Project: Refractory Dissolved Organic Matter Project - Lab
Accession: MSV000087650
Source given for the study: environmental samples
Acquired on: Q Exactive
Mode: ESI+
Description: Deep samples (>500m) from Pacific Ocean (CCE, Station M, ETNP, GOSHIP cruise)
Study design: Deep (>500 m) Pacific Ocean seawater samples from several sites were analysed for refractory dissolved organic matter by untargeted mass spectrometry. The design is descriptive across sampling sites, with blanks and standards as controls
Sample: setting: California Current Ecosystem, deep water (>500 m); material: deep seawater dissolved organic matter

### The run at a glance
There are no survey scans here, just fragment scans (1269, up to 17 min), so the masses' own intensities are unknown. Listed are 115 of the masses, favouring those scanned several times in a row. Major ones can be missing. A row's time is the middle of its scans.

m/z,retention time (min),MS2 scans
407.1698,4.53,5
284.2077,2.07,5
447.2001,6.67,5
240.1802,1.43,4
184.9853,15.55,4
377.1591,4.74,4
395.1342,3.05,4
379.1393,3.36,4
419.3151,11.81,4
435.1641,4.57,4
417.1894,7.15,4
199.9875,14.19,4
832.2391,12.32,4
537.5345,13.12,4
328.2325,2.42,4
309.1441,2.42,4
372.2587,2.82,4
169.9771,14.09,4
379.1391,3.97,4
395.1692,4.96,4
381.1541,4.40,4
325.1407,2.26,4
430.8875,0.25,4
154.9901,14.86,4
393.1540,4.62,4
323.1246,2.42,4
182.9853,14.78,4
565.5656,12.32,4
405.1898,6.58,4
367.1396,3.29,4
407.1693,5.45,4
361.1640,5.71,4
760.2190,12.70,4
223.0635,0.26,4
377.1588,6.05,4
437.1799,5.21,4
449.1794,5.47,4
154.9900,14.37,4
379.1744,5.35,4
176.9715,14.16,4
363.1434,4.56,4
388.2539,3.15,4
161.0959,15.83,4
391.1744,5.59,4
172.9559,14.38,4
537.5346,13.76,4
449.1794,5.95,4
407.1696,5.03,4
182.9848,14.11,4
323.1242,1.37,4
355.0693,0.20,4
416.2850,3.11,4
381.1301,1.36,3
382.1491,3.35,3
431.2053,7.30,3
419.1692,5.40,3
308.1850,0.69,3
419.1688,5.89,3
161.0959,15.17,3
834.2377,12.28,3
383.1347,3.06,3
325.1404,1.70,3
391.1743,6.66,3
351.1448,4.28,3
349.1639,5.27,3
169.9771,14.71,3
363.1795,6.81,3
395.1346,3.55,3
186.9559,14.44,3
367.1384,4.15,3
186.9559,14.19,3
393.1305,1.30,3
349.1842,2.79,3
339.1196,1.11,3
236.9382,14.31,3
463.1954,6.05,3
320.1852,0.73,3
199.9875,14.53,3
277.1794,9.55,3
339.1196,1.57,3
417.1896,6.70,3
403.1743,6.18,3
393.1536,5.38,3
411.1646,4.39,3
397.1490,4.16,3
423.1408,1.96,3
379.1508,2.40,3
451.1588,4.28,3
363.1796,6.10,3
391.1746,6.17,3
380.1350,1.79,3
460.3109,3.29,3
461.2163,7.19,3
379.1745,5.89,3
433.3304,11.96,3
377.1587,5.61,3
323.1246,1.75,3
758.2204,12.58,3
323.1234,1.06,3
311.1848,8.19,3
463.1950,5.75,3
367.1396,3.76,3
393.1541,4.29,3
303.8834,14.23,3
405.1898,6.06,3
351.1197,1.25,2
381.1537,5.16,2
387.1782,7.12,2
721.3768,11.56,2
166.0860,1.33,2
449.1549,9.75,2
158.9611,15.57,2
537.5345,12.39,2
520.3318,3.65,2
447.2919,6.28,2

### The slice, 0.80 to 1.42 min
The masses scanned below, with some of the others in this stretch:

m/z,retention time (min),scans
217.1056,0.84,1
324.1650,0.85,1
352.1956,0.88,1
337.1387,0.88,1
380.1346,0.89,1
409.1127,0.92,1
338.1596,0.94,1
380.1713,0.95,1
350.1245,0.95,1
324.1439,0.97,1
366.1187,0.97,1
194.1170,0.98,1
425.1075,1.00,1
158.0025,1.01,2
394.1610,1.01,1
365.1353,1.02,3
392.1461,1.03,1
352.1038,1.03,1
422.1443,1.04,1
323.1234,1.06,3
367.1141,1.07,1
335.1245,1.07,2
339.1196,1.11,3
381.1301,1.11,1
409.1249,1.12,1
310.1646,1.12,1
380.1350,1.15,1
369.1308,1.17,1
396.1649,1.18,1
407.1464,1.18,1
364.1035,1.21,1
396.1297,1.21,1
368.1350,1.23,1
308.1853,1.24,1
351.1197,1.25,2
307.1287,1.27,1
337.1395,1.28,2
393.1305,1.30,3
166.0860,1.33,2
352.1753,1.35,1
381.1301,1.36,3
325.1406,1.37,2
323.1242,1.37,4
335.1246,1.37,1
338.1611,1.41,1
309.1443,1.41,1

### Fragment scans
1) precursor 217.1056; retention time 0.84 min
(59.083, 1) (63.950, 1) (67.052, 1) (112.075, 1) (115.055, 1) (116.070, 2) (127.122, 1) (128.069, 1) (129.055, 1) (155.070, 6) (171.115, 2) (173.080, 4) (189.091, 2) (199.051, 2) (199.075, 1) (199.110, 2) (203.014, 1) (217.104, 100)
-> Tentative composition C9H14N4NaO+. This spectrum alone may not be enough to confirm it.

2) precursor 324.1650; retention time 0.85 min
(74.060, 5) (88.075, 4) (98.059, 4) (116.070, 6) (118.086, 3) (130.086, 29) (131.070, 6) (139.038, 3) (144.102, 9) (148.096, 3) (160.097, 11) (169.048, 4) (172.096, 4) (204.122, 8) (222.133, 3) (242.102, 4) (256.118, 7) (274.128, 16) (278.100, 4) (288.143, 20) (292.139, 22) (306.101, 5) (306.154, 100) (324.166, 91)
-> Likely formula C13H25NO8 ([M+H]+, ion C13H26NO8+).
Peak formulas, by exact mass:
  74.060: C3H8NO+
  88.075: C4H10NO+
  98.059: C5H8NO+
  116.070: C5H10NO2+
  130.086: C6H12NO2+
  131.070: C6H11O3+
  144.102: C7H14NO2+
  160.097: C7H14NO3+
  172.096: C8H14NO3+
  204.122: C9H18NO4+
  274.128: C12H20NO6+
  288.143: C13H22NO6+ (loss of 2 H2O)
  292.139: C12H22NO7+ (loss of CH4O)
  306.154: C13H24NO7+ (loss of H2O)
  324.166: precursor

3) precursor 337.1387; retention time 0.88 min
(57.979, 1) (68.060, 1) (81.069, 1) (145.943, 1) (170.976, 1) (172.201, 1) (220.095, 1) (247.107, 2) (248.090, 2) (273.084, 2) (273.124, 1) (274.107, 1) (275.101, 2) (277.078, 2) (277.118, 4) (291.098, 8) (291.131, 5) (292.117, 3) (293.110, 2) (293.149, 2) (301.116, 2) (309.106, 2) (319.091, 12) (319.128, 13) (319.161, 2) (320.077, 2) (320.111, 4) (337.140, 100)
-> Tentative composition C16H21N2O6+.

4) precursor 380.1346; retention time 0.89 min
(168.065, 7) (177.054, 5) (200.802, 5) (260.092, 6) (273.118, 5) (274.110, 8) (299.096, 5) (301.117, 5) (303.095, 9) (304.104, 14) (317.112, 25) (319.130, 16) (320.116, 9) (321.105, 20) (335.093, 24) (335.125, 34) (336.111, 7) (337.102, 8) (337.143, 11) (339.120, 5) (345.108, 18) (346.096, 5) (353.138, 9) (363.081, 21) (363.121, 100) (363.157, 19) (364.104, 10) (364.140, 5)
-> Reads as metal adduct ion.

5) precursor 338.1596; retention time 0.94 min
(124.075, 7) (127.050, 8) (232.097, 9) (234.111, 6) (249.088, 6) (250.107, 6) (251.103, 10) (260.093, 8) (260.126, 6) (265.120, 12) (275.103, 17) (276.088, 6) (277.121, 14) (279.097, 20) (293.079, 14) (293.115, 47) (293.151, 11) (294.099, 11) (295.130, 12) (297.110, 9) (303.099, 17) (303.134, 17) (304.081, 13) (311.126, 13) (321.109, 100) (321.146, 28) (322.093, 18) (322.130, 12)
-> Reads as metal adduct ion.

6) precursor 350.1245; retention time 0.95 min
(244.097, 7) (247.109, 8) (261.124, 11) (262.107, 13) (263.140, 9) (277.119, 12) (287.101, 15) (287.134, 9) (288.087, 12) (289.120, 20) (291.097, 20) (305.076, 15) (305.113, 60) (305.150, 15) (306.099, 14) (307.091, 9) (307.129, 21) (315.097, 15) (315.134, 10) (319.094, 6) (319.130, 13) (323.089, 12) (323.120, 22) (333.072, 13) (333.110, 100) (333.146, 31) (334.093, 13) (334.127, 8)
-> Reads as metal adduct ion.

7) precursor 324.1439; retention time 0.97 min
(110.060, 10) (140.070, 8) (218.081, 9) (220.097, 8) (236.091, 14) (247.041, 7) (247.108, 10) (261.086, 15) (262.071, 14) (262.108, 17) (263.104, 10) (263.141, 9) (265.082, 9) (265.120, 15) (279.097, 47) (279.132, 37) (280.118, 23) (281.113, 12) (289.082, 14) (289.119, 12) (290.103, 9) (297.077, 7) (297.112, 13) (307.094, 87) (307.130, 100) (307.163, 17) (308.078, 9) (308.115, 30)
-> Fragments with one fitting formula: 140.070 C7H10NO2+, 110.060 C6H8NO+.

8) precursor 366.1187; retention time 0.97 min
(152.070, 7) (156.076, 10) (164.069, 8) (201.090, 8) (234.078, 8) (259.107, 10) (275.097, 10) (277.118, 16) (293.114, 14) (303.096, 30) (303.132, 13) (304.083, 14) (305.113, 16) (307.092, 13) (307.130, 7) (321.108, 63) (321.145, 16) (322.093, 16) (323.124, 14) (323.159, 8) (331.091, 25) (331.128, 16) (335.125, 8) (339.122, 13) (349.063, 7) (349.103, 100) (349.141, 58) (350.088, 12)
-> Fragments with one fitting formula: 156.076 C6H10N3O2+, 152.070 C8H10NO2+.

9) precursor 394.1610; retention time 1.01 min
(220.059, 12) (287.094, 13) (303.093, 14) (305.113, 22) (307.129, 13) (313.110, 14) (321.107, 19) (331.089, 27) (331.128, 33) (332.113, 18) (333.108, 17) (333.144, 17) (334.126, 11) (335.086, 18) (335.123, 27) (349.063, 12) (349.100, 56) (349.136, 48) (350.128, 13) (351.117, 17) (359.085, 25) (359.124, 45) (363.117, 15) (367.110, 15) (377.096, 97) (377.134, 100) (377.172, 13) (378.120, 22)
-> Neutral losses: NH3 to 377.134, CH5N to 363.117, H2O + NH3 to 359.124, C3H9N to 335.086.

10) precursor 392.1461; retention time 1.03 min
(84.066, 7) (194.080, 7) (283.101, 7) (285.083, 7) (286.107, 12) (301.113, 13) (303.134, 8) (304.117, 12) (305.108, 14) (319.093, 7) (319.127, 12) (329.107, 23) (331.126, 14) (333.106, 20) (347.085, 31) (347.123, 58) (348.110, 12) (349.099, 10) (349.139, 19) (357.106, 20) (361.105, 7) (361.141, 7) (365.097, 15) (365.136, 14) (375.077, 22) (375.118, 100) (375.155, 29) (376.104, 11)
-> Neutral losses: NH3 to 375.118, HNCO to 349.139, CH3NO to 347.123.

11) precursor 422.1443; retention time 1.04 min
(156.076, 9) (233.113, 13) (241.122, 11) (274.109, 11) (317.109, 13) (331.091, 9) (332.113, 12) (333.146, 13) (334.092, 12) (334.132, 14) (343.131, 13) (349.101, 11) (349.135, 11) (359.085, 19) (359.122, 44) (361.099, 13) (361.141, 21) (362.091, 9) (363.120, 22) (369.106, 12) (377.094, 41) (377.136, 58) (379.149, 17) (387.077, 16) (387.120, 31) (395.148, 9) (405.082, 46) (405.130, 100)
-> Fragments with one fitting formula: 156.076 C6H10N3O2+.

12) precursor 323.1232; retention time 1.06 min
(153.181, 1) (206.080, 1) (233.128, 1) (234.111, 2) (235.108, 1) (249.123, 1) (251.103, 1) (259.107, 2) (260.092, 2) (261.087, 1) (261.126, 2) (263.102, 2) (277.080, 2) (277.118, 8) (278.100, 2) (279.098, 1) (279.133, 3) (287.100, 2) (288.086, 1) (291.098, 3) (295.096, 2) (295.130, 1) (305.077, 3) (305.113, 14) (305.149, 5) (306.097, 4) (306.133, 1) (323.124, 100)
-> Neutral losses: NH3 to 306.097, H2O to 305.113, CO2 to 279.133, CH2O2 to 277.118.

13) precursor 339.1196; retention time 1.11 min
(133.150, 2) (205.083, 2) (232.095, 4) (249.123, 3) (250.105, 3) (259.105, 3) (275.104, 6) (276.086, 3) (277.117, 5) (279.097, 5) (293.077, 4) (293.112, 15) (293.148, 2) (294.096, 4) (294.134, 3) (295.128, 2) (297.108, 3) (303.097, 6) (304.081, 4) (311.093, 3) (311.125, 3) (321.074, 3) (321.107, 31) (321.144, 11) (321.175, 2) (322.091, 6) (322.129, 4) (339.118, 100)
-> Neutral losses: H2O to 321.107, 2 H2O to 303.097, C2H4O2 to 279.097, CH2O2 + H2O to 275.104.

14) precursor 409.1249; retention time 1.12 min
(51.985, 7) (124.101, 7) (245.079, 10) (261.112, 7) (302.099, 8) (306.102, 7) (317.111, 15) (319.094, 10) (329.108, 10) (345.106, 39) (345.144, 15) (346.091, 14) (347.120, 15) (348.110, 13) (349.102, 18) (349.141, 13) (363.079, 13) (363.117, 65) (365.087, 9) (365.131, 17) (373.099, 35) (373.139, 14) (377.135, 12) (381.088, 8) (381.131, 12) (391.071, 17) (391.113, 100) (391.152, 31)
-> Neutral losses: H2O to 391.113, C2H4O2 to 349.102.

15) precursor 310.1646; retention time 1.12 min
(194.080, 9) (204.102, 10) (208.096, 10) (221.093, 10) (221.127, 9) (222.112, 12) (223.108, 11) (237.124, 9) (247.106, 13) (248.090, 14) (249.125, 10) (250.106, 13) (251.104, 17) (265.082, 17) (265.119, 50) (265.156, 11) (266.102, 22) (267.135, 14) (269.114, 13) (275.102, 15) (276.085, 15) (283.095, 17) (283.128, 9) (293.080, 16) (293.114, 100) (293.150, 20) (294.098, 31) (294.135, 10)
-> Tentative composition C16H24NO5+. This ion alone may not settle the call. Much of the strong signal is not assigned to this ion.

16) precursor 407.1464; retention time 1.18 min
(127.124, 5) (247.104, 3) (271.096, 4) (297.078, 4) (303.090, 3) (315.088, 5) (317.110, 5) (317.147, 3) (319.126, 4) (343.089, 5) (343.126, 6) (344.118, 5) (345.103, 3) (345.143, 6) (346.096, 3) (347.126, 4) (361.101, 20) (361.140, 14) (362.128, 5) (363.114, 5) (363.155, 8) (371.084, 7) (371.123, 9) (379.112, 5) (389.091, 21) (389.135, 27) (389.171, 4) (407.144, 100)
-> Tentative composition C22H24NaO6+.

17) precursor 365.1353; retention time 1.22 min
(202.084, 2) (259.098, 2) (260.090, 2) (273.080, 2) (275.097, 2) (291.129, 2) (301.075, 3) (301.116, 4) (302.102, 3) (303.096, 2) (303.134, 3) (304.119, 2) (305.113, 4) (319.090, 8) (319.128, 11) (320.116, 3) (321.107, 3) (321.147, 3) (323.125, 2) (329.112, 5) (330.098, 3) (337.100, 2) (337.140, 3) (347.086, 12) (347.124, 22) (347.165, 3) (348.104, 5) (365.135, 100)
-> Tentative composition C20H22NaO5+. This ion alone may not settle the call.

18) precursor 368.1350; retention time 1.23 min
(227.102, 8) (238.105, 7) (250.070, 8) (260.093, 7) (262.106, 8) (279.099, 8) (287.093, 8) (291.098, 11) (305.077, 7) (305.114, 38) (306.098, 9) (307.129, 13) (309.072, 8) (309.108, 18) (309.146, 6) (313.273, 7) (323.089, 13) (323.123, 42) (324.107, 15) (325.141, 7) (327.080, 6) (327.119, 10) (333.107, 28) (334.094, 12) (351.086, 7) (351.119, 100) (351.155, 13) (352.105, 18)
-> Reads as metal adduct ion.

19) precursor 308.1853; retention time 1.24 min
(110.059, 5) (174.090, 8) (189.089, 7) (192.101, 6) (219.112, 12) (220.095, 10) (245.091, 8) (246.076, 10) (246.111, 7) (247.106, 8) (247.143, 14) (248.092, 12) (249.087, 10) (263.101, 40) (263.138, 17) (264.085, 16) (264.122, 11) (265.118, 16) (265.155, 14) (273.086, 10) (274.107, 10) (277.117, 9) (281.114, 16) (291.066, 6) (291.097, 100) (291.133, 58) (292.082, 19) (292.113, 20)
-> Reads as metal adduct ion.

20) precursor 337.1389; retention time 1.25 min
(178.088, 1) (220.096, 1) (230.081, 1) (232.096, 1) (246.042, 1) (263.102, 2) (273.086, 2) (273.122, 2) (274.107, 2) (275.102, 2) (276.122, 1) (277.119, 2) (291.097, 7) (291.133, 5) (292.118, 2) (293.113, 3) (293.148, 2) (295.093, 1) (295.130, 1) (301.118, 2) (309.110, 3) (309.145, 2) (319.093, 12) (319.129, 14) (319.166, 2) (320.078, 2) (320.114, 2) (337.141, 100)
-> Neutral losses: 2 H2O to 301.118, CO2 to 293.148, CH2O2 to 291.133, C2H6O to 291.097.

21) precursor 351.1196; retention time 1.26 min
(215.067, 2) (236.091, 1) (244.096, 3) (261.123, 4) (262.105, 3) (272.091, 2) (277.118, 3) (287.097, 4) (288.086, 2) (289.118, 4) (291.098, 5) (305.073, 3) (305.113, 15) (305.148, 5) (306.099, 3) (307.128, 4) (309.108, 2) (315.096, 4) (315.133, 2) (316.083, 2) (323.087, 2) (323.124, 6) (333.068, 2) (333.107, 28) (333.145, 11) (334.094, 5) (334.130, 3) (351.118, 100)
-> Neutral losses: H2O to 333.107, CO to 323.124, CH2O2 to 305.113, C2H4O2 to 291.098.

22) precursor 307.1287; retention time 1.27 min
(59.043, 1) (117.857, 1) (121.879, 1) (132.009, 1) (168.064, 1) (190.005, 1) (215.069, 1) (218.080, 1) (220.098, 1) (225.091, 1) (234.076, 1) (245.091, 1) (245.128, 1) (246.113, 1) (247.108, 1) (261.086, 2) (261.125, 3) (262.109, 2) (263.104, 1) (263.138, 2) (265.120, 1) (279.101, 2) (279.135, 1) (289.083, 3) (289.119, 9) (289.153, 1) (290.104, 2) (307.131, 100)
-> Neutral losses: CO2 to 263.138, C2H6O to 261.086. Fragments with one fitting formula: 168.064 C8H10NO3+.

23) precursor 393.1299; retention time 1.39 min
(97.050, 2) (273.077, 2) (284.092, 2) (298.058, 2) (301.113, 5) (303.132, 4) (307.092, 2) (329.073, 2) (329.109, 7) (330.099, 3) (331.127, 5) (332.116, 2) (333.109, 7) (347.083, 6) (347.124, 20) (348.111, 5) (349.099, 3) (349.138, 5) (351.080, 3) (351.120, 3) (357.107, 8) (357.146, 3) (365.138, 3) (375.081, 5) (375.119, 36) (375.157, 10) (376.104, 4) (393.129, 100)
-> Tentative composition C21H22NaO6+. This ion alone may not settle the call.

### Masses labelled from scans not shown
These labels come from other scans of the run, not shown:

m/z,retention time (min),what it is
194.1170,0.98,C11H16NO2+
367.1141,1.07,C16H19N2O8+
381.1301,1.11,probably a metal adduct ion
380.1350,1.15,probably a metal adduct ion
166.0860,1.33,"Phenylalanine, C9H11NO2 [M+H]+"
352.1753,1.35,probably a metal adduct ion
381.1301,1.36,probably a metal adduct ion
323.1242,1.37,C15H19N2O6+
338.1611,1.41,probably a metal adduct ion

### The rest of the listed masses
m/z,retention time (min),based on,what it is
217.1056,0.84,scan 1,tentatively C9H14N4NaO+
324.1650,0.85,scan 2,probably C13H25NO8 [M+H]+
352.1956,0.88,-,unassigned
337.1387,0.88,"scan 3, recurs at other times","tentatively C16H21N2O6+ (perhaps background, or a peak's tail)"
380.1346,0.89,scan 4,probably a metal adduct ion
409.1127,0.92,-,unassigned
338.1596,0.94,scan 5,probably a metal adduct ion
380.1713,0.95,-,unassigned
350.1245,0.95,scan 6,probably a metal adduct ion
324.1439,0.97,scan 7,unassigned
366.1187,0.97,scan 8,unassigned
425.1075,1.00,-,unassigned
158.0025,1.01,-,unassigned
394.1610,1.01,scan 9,unassigned
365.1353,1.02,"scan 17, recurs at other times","tentatively C20H22NaO5+ (perhaps background, or a peak's tail)"
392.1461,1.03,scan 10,unassigned
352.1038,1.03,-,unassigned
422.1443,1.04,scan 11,unassigned
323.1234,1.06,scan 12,unassigned
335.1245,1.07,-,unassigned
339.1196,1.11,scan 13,unassigned
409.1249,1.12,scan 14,unassigned
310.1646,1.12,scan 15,tentatively C16H24NO5+ (the spectrum may be mixed)
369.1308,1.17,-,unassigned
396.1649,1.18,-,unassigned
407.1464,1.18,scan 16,tentatively C22H24NaO6+
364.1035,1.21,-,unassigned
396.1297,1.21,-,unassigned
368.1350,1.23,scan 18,probably a metal adduct ion
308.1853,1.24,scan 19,probably a metal adduct ion
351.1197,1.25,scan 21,unassigned
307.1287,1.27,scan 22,unassigned
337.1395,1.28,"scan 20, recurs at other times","unassigned (perhaps background, or a peak's tail)"
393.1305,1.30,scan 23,tentatively C21H22NaO6+
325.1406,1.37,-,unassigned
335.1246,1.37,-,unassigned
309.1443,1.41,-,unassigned